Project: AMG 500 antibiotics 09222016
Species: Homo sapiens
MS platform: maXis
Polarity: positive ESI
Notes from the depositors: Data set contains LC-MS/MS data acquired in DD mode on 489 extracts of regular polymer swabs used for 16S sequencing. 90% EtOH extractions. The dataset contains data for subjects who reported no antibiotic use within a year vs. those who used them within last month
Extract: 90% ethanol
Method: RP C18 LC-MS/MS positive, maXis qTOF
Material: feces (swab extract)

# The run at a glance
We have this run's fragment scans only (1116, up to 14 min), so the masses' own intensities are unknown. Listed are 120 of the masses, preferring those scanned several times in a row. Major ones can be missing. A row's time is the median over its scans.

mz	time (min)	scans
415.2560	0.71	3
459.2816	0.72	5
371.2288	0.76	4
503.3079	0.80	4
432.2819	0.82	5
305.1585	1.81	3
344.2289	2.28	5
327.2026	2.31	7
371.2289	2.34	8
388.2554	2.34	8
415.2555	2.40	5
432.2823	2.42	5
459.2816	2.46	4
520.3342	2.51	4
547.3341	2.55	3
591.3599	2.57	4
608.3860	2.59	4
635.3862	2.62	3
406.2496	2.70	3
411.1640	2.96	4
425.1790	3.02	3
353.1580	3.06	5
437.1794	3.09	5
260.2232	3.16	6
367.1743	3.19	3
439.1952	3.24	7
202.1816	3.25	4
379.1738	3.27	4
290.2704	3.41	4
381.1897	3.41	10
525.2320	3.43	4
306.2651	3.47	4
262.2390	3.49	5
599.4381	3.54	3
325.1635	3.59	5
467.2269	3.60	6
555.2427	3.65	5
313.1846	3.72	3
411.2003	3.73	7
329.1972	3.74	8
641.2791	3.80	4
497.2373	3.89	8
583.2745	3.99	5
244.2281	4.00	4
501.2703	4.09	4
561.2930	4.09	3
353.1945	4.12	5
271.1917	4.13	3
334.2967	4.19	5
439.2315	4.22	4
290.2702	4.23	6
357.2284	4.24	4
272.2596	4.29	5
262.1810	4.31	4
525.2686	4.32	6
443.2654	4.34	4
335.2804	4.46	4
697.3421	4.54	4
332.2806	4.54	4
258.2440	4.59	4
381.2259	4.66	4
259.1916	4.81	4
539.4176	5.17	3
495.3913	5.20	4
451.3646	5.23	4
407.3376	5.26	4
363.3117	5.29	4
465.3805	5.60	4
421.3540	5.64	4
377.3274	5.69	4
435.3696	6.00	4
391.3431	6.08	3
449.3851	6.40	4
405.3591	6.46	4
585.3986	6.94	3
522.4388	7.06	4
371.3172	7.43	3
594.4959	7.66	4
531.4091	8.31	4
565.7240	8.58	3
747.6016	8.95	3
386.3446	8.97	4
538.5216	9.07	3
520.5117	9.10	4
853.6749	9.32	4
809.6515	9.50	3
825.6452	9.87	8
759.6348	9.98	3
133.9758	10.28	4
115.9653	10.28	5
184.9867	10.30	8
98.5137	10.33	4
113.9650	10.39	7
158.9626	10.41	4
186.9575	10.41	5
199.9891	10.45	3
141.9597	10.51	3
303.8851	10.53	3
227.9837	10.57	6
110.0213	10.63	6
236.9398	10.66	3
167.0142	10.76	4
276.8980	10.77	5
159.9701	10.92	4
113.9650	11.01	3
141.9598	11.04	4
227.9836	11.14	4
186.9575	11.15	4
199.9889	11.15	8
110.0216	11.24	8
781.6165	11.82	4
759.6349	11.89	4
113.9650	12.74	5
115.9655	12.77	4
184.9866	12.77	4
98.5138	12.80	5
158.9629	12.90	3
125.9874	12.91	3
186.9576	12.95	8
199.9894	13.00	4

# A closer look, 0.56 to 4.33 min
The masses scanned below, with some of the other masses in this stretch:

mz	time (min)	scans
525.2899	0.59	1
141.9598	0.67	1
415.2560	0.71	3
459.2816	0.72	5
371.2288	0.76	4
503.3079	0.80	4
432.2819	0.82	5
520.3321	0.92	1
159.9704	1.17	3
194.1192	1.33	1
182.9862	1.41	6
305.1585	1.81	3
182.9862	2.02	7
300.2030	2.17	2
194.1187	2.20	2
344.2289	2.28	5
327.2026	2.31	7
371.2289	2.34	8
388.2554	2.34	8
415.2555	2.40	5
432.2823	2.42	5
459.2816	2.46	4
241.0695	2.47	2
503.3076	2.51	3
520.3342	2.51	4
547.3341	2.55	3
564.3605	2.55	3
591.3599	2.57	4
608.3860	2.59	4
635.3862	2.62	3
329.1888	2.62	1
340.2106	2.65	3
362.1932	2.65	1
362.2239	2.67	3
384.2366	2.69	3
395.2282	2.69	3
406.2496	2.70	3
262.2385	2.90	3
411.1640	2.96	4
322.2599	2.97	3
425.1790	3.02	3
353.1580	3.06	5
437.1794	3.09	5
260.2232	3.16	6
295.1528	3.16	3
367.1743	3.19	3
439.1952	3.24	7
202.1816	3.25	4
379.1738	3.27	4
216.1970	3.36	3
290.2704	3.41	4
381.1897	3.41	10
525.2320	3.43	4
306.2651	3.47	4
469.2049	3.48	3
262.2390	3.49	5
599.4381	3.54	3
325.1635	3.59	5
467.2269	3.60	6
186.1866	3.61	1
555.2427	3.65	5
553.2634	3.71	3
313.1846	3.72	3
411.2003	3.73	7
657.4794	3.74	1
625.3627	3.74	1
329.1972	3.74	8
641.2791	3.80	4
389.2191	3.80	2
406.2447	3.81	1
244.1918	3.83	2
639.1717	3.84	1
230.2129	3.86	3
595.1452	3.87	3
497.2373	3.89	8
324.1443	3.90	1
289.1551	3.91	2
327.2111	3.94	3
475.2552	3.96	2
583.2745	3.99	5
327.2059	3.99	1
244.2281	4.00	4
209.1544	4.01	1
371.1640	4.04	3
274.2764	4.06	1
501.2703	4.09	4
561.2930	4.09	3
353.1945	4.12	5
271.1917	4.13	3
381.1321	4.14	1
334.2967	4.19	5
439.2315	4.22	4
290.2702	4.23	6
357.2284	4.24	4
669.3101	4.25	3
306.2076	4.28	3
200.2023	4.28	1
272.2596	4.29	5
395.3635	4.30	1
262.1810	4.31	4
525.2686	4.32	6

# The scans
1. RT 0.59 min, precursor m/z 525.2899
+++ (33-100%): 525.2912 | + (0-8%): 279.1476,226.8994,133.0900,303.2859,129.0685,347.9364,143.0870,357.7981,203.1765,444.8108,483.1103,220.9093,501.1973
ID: Best ion formula, uncertain: C22H46NaO12+. This scan alone may not settle the call.

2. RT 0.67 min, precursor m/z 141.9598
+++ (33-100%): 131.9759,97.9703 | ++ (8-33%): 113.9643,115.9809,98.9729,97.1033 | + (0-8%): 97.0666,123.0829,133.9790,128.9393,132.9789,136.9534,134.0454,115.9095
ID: Reads as inorganic or metal-containing ion.

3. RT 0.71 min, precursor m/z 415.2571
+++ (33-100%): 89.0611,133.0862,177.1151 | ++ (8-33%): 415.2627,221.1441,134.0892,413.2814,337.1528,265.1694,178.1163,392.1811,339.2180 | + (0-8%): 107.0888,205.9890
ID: Fragments with one fitting formula: 89.0611 C4H9O2+.

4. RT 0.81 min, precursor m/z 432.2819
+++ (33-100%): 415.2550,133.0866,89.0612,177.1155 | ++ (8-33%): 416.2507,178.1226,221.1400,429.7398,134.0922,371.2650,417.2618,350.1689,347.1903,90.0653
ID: Best ion formula, uncertain: C18H42NO10+. This scan alone may not settle the call.
Peaks:
  89.0612 C4H9O2+
  133.0866 C6H13O3+
  177.1155 C11H15NO+•
  221.1400 C10H21O5+
  415.2550 C18H39O10+ (NH3 lost)
  416.2507 C17H38NO10+ (CH4 lost)

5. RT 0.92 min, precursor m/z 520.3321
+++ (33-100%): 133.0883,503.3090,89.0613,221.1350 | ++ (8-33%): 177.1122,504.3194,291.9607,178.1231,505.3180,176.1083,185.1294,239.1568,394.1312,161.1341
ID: Best ion formula, uncertain: C22H50NO12+.

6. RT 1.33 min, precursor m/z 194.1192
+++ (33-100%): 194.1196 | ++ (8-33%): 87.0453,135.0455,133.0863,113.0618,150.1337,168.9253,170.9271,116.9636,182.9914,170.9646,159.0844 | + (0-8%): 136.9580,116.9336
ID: Neutral losses: H2O + NH3 to 159.0844. Fragments with one fitting formula: 87.0453 C4H7O2+.

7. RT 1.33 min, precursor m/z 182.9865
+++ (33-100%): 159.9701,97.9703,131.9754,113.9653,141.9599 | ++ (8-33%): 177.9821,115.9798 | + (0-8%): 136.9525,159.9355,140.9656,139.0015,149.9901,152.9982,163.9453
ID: Reads as inorganic or metal-containing ion.

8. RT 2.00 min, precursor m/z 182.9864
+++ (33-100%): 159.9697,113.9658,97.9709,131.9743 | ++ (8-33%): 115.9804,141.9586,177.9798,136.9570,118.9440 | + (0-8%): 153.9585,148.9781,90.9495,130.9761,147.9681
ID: Reads as inorganic or metal-containing ion.

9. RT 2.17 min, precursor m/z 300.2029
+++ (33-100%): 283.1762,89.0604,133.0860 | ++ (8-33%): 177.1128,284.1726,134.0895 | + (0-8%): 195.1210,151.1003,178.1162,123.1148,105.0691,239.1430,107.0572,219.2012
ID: [M+NH4]+ of C12H26O7, probably Hexaethylene glycol, OCCOCCOCCOCCOCCOCCO.
Structure candidates for C12H26O7 [M+NH4]+, most likely first:
  88% Hexaethylene glycol, OCCOCCOCCOCCOCCOCCO
  12% not listed
Peaks:
  89.0604 C4H9O2+
  133.0860 C6H13O3+
  283.1762 C12H27O7+ (NH3 lost)
  284.1726 C11H26NO7+ (CH4 lost)

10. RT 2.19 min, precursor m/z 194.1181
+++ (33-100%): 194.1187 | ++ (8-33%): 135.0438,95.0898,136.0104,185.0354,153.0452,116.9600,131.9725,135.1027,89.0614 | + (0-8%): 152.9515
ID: Best ion formula, uncertain: C11H16NO2+.

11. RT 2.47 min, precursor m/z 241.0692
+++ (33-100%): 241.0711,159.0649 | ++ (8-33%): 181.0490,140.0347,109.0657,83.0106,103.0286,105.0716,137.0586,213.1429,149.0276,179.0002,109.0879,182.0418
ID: Neutral losses: C2H4O2 to 181.0490.

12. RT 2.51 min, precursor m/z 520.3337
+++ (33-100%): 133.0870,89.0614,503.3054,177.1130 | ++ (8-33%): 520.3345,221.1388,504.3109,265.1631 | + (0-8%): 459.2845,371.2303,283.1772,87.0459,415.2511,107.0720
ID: [M+NH4]+ of C22H46O12, probably undecaethylene glycol, OCCOCCOCCOCCOCCOCCOCCOCCOCCOCCOCCO. Class: Organooxygen compounds.
Structure candidates for C22H46O12 [M+NH4]+, most likely first:
  85% undecaethylene glycol, OCCOCCOCCOCCOCCOCCOCCOCCOCCOCCOCCO
  15% not listed
Peaks:
  89.0614 C4H9O2+
  107.0720 C4H11O3+
  133.0870 C6H13O3+
  177.1130 C8H17O4+
  221.1388 C10H21O5+
  283.1772 C12H27O7+
  371.2303 C16H35O9+ (C6H15NO3 lost)
  459.2845 C20H43O11+ (C2H7NO lost)
  520.3345 C22H50NO12+ precursor

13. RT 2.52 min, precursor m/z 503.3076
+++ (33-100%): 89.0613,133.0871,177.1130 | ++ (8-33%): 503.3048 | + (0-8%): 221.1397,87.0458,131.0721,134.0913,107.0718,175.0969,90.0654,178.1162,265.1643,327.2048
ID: Appears at about the same time as scan 12, and the two masses fit one molecule, C22H46O12, as [M+NH4]+ there and [M+H]+ here. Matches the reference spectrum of undecaethylene glycol. Formula C22H46O12, ion [M+H]+, structure C(COCCOCCOCCOCCOCCOCCOCCOCCO)OCCOCCO.
Peaks:
  87.0458 C4H7O2+
  89.0613 C4H9O2+
  107.0718 C4H11O3+
  131.0721 C6H11O3+
  133.0871 C6H13O3+
  175.0969 C8H15O4+
  177.1130 C8H17O4+
  221.1397 C10H21O5+
  327.2048 C14H31O8+ (C8H16O4 lost)
  503.3048 C22H47O12+ precursor

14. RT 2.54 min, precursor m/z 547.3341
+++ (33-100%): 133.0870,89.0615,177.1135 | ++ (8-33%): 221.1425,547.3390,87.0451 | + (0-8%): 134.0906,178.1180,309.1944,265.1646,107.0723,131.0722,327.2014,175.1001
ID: [M+H]+ of C24H50O13, probably dodecaethylene glycol, OCCOCCOCCOCCOCCOCCOCCOCCOCCOCCOCCOCCO.
Structure candidates for C24H50O13 [M+H]+, most likely first:
  71% dodecaethylene glycol, OCCOCCOCCOCCOCCOCCOCCOCCOCCOCCOCCOCCO
  29% not listed
Peaks:
  87.0451 C4H7O2+
  133.0870 C6H13O3+
  177.1135 C8H17O4+
  547.3390 C24H51O13+ precursor

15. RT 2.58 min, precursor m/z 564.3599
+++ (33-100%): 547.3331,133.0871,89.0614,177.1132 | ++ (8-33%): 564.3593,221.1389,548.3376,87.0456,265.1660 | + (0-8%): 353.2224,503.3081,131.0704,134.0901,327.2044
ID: Comes out with scan 14, and together they fit one molecule, C24H50O13, as [M+H]+ there and [M+NH4]+ here. dodecaethylene glycol, OCCOCCOCCOCCOCCOCCOCCOCCOCCOCCOCCOCCO; C24H50O13, [M+NH4]+. No standard was run.
Structure candidates for C24H50O13 [M+NH4]+, most likely first:
  97% dodecaethylene glycol, OCCOCCOCCOCCOCCOCCOCCOCCOCCOCCOCCOCCO
  3% not listed
Peaks:
  87.0456 C4H7O2+
  89.0614 C4H9O2+
  131.0704 C6H11O3+
  133.0871 C6H13O3+
  177.1132 C8H17O4+
  221.1389 C10H21O5+
  265.1660 C12H25O6+
  327.2044 C14H31O8+
  503.3081 C22H47O12+ (C2H7NO lost)
  564.3593 C24H54NO13+ precursor

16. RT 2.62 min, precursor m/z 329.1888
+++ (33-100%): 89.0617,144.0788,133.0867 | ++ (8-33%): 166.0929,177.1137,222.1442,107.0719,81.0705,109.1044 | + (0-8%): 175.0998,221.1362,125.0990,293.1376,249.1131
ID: Fragments with one fitting formula: 107.0719 C4H11O3+, 81.0705 C6H9+.

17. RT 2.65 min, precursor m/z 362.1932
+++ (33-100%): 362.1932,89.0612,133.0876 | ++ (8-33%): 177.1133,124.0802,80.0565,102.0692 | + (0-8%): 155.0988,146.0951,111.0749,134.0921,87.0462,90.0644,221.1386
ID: Fragments with one fitting formula: 133.0876 C6H13O3+, 89.0612 C4H9O2+.

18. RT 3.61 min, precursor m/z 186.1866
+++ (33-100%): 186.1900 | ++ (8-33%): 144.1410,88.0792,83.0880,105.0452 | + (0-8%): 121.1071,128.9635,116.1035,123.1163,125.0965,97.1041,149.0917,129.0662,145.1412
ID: Neutral losses: C3H6 to 144.1410.

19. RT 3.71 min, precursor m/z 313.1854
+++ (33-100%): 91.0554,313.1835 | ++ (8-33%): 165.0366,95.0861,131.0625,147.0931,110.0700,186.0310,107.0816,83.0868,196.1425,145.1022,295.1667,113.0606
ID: Fragments with one fitting formula: 107.0816 C3H11N2O2+, 95.0861 C7H11+, 91.0554 C7H7+, 83.0868 C6H11+.

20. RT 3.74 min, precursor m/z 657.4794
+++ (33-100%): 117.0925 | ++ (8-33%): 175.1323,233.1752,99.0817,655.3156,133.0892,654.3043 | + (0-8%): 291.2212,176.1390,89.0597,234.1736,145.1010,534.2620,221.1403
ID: [M+H]+ of C33H68O12, probably PPG (11), CC(O)COC(C)COC(C)COC(C)COC(C)COC(C)COC(C)COC(C)COC(C)COC(C)COC(C)CO.
Structure candidates for C33H68O12 [M+H]+, most likely first:
  83% PPG (11), CC(O)COC(C)COC(C)COC(C)COC(C)COC(C)COC(C)COC(C)COC(C)COC(C)COC(C)CO
  17% not listed
Peaks:
  89.0597 C4H9O2+
  99.0817 C6H11O+
  117.0925 C6H13O2+
  221.1403 C10H21O5+
  233.1752 C12H25O4+

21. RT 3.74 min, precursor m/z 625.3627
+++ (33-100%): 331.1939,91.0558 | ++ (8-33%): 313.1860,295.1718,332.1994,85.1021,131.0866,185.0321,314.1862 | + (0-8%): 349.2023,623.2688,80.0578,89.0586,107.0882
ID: Best ion formula, uncertain: C34H57O6S2+.
Peaks:
  85.1021 C6H13+
  91.0558 C7H7+
  131.0866 C10H11+
  185.0321 C5H13O3S2+
  295.1718 C20H23O2+
  313.1860 C17H29O3S+
  331.1939 C20H27O4+

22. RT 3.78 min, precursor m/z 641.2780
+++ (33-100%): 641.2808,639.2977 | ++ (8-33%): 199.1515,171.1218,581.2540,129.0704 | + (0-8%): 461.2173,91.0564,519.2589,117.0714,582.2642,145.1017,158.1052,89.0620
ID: Neutral losses: C6H12O6 to 461.2173. Fragments with one fitting formula: 145.1017 C11H13+, 129.0704 C10H9+, 117.0714 C9H9+.

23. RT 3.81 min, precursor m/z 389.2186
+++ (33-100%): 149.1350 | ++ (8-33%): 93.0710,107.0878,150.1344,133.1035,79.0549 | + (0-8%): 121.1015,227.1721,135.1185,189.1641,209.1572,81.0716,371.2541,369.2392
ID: Best ion formula, uncertain: C19H33O8+. This ion alone may not settle the call. Much of the strong signal is not assigned to this ion.

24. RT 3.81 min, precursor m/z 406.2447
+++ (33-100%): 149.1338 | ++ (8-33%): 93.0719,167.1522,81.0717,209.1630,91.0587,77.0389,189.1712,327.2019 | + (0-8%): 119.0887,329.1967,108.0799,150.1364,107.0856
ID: Best ion formula, uncertain: C19H36NO8+. This scan alone may not settle the call.
Peaks:
  77.0389 C6H5+
  107.0856 C8H11+
  149.1338 C11H17+
  327.2019 C14H31O8+ (C5H5N lost)
  329.1967 C17H29O6+ (C2H7NO2 lost)

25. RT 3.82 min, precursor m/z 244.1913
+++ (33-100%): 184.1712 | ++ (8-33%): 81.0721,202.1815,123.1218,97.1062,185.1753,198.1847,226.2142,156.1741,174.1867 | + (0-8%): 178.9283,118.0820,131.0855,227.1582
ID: Best ion formula, uncertain: C13H26NO3+. This scan alone may not settle the call.
Peaks:
  131.0855 C10H11+
  174.1867 C10H24NO+ (C3H2O2 lost)
  184.1712 C11H22NO+ (C2H4O2 lost)
  202.1815 C11H24NO2+ (C2H2O lost)

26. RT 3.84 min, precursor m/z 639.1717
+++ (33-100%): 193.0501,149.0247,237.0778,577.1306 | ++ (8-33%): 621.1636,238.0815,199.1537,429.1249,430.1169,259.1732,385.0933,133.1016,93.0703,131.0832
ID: [M+H]+ of C32H30O14; best candidate, uncertain: O=C(OCCO)c1ccc(C(=O)OCCOC(=O)c2ccc(C(=O)OCCOC(=O)c3ccc(C(=O)OCCO)cc3)cc2)cc1.
Structure candidates for C32H30O14 [M+H]+, most likely first:
  63% O=C(OCCO)c1ccc(C(=O)OCCOC(=O)c2ccc(C(=O)OCCOC(=O)c3ccc(C(=O)OCCO)cc3)cc2)cc1
  9% O=C(OCCO)c1cccc(C(=O)OCCOC(=O)c2ccc(C(=O)OCCOC(=O)c3cccc(C(=O)OCCO)c3)cc2)c1
  28% not listed
Peaks:
  93.0703 C7H9+
  133.1016 C10H13+
  149.0247 C8H5O3+
  193.0501 C10H9O4+
  237.0778 C12H13O5+
  385.0933 C20H17O8+
  430.1169 C18H22O12+•
  621.1636 C32H29O13+ (H2O lost)

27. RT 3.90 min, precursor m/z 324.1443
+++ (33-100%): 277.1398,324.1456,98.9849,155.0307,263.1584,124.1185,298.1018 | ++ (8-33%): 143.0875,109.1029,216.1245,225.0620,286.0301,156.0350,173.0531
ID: Fragments with one fitting formula: 143.0875 C11H11+, 109.1029 C8H13+.

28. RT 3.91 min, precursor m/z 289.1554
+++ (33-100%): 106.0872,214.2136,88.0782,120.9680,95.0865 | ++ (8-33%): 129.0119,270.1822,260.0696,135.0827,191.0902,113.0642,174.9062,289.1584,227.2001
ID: Best ion formula, uncertain: C12H27NaO4P+. This ion alone may not settle the call. Much of the strong signal is not assigned to this ion.

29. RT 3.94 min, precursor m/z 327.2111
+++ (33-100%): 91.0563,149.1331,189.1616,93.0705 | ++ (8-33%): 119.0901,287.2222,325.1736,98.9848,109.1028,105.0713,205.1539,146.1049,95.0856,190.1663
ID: Fragments with one fitting formula: 149.1331 C11H17+, 109.1028 C8H13+, 105.0713 C8H9+, 95.0856 C7H11+, 93.0705 C7H9+.

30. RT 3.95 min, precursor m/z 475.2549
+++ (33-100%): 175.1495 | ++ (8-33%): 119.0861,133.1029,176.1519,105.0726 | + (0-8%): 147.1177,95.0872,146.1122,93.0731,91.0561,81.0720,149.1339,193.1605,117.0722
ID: Best ion formula, uncertain: C23H39O10+. This ion alone may not settle the call.
Peaks:
  95.0872 C7H11+
  119.0861 C9H11+
  133.1029 C10H13+
  147.1177 C11H15+
  149.1339 C11H17+
  175.1495 C13H19+
  193.1605 C13H21O+

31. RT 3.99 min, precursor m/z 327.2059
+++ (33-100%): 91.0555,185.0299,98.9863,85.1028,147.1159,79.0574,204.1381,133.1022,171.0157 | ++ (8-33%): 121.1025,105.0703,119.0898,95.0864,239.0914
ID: Fragments with one fitting formula: 133.1022 C10H13+, 121.1025 C9H13+, 105.0703 C8H9+, 95.0864 C7H11+, 91.0555 C7H7+, 85.1028 C6H13+.

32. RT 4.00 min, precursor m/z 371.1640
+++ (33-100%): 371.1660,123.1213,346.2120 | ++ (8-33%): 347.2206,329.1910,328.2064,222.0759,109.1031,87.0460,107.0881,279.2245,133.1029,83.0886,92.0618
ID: Fragments with one fitting formula: 133.1029 C10H13+.

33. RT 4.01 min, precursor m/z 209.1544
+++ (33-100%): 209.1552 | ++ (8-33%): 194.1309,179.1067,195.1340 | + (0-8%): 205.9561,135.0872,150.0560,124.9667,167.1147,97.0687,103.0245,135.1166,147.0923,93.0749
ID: Composition C13H21O2+; not identified further. This scan alone may not settle the call.

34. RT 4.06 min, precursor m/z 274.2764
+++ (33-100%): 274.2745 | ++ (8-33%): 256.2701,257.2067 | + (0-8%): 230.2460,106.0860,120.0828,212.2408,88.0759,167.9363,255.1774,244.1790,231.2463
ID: No annotation.

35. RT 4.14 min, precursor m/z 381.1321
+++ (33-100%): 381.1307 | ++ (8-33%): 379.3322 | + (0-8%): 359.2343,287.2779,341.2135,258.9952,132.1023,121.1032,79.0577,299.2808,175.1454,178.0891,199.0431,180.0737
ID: Fragments with one fitting formula: 121.1032 C9H13+.

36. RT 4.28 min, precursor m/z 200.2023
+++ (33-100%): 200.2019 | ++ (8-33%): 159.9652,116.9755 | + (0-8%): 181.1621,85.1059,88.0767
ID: Best ion formula, uncertain: C12H26NO+. This scan alone may not settle the call.

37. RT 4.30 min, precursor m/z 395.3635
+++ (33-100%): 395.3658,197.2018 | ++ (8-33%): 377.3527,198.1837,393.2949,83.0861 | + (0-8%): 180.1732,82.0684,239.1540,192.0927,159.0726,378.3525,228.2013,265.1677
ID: Best ion formula, uncertain: C24H47N2O2+.
Peaks:
  83.0861 C6H11+
  197.2018 C12H25N2+ (C12H22O2 lost)
  395.3658 C24H47N2O2+ precursor

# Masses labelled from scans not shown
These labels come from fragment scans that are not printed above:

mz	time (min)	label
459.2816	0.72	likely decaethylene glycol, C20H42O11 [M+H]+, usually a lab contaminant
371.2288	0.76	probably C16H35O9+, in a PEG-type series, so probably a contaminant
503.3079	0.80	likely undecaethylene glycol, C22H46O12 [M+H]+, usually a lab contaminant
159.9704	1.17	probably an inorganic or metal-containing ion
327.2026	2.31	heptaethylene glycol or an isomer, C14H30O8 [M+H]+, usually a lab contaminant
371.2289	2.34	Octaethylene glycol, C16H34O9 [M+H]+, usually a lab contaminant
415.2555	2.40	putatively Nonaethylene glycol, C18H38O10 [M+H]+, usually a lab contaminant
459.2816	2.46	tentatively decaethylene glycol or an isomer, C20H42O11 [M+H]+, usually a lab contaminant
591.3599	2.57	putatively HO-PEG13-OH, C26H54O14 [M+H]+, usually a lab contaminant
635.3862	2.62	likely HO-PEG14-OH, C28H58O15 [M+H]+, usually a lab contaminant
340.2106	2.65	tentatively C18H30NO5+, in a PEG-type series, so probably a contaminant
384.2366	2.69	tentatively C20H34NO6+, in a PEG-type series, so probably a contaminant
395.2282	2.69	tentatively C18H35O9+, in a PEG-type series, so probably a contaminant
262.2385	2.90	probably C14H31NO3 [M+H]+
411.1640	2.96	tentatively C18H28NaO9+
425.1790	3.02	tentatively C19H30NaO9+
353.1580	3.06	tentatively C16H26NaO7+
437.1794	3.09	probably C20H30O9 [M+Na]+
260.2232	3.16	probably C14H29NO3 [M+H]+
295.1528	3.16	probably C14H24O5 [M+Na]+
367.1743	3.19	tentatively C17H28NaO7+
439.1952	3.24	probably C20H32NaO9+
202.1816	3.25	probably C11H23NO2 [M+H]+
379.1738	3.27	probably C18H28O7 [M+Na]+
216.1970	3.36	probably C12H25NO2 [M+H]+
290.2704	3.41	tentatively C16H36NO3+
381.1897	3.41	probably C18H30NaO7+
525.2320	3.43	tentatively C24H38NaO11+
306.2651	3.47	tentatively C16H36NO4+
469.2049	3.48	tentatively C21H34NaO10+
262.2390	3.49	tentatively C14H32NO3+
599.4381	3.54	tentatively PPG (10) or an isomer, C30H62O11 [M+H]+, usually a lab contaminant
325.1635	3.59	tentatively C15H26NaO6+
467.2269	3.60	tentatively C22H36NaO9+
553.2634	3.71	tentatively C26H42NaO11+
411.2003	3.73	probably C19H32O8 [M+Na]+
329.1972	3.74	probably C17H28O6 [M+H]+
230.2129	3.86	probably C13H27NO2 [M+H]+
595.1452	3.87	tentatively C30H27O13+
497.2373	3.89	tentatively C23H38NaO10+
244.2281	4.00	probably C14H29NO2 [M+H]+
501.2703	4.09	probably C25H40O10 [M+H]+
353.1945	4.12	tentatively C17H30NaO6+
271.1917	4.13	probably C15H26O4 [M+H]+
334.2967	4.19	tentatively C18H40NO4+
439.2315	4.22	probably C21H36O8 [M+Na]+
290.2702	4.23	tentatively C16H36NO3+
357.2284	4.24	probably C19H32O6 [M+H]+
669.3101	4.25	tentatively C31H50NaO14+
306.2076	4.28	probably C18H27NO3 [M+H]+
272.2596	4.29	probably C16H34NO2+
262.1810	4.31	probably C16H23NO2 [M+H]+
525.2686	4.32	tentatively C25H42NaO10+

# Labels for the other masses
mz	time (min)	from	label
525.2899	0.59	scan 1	tentatively C22H46NaO12+
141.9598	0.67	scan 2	probably an inorganic or metal-containing ion
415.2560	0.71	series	likely a PEG-type polymer or detergent, in a series with steps of C2H4O
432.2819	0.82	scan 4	tentatively C18H42NO10+
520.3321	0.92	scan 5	tentatively C22H50NO12+
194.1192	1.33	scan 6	unassigned
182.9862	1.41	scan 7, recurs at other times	probably an inorganic or metal-containing ion (perhaps background, or a peak's tail)
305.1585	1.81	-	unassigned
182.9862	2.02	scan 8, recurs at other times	probably an inorganic or metal-containing ion (perhaps background, or a peak's tail)
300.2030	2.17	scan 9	likely Hexaethylene glycol, C12H26O7 [M+NH4]+, usually a lab contaminant
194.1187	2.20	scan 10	tentatively C11H16NO2+
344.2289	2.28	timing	probably [M+NH4]+ of the molecule that gives 327.2026 (heptaethylene glycol or an isomer), usually a lab contaminant
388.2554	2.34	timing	probably [M+NH4]+ of the molecule that gives 371.2289 (Octaethylene glycol), usually a lab contaminant
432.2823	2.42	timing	probably [M+NH4]+ of the molecule that gives 415.2555 (putatively Nonaethylene glycol), usually a lab contaminant
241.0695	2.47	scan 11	unassigned
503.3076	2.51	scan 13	putatively undecaethylene glycol, C22H46O12 [M+H]+, usually a lab contaminant
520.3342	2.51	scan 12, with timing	probably [M+NH4]+ of the molecule that gives 503.3076 (putatively undecaethylene glycol), usually a lab contaminant
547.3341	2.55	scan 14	likely dodecaethylene glycol, C24H50O13 [M+H]+, usually a lab contaminant
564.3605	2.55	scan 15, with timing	probably [M+NH4]+ of the molecule that gives 547.3341 (likely dodecaethylene glycol), usually a lab contaminant
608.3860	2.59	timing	probably [M+NH4]+ of the molecule that gives 591.3599 (putatively HO-PEG13-OH), usually a lab contaminant
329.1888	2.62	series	likely a PEG-type polymer or detergent, in a series with steps of C2H4O
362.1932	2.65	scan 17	unassigned
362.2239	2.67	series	likely a PEG-type polymer or detergent, in a series with steps of C2H4O
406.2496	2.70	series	likely a PEG-type polymer or detergent, in a series with steps of C2H4O
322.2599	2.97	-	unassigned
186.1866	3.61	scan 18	unassigned
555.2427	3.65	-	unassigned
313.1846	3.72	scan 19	unassigned
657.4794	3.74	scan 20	likely PPG (11), C33H68O12 [M+H]+, usually a lab contaminant
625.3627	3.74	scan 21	tentatively C34H57O6S2+
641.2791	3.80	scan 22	unassigned
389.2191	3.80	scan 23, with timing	probably [M+H]+ of the molecule that gives 411.2003 (C19H32O8)
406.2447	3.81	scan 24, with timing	probably [M+NH4]+ of the molecule that gives 411.2003 (C19H32O8)
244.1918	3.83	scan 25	tentatively C13H26NO3+
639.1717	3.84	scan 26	tentatively O=C(OCCO)c1ccc(C(=O)OCCOC(=O)c2ccc(C(=O)OCCOC(=O)c3ccc(C(=O)OCCO)cc3)cc2)cc1, C32H30O14 [M+H]+, usually a lab contaminant
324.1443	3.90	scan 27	unassigned
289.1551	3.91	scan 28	tentatively C12H27NaO4P+ (the spectrum may be mixed)
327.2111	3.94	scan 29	unassigned
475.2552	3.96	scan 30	tentatively C23H39O10+
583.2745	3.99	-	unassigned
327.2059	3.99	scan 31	unassigned
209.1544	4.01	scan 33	probably C13H21O2+
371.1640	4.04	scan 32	unassigned
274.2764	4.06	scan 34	unassigned
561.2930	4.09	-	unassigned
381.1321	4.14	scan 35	unassigned
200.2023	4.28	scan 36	tentatively C12H26NO+
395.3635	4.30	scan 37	tentatively C24H47N2O2+

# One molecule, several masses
- At 2.31 min, 2 masses probably come from one molecule, heptaethylene glycol or an isomer (C14H30O8), usually a lab contaminant: 327.2026 [M+H]+ and 344.2289 [M+NH4]+.
- At 2.34 min, 2 masses probably come from one molecule, Octaethylene glycol (C16H34O9), usually a lab contaminant: 371.2289 [M+H]+ and 388.2554 [M+NH4]+.
- At 2.40 min, 2 masses probably come from one molecule, putatively Nonaethylene glycol (C18H38O10), usually a lab contaminant: 415.2555 [M+H]+ and 432.2823 [M+NH4]+.
- At 2.51 min, 2 masses probably come from one molecule, putatively undecaethylene glycol (C22H46O12), usually a lab contaminant: 503.3076 [M+H]+ and 520.3342 [M+NH4]+.
- At 2.55 min, 2 masses probably come from one molecule, likely dodecaethylene glycol (C24H50O13), usually a lab contaminant: 547.3341 [M+H]+ and 564.3605 [M+NH4]+.
- At 2.57 min, 2 masses probably come from one molecule, putatively HO-PEG13-OH (C26H54O14), usually a lab contaminant: 591.3599 [M+H]+ and 608.3860 [M+NH4]+.
- At 3.73 min, 3 masses probably come from one molecule, C19H32O8: 411.2003 [M+Na]+, 389.2191 [M+H]+ and 406.2447 [M+NH4]+.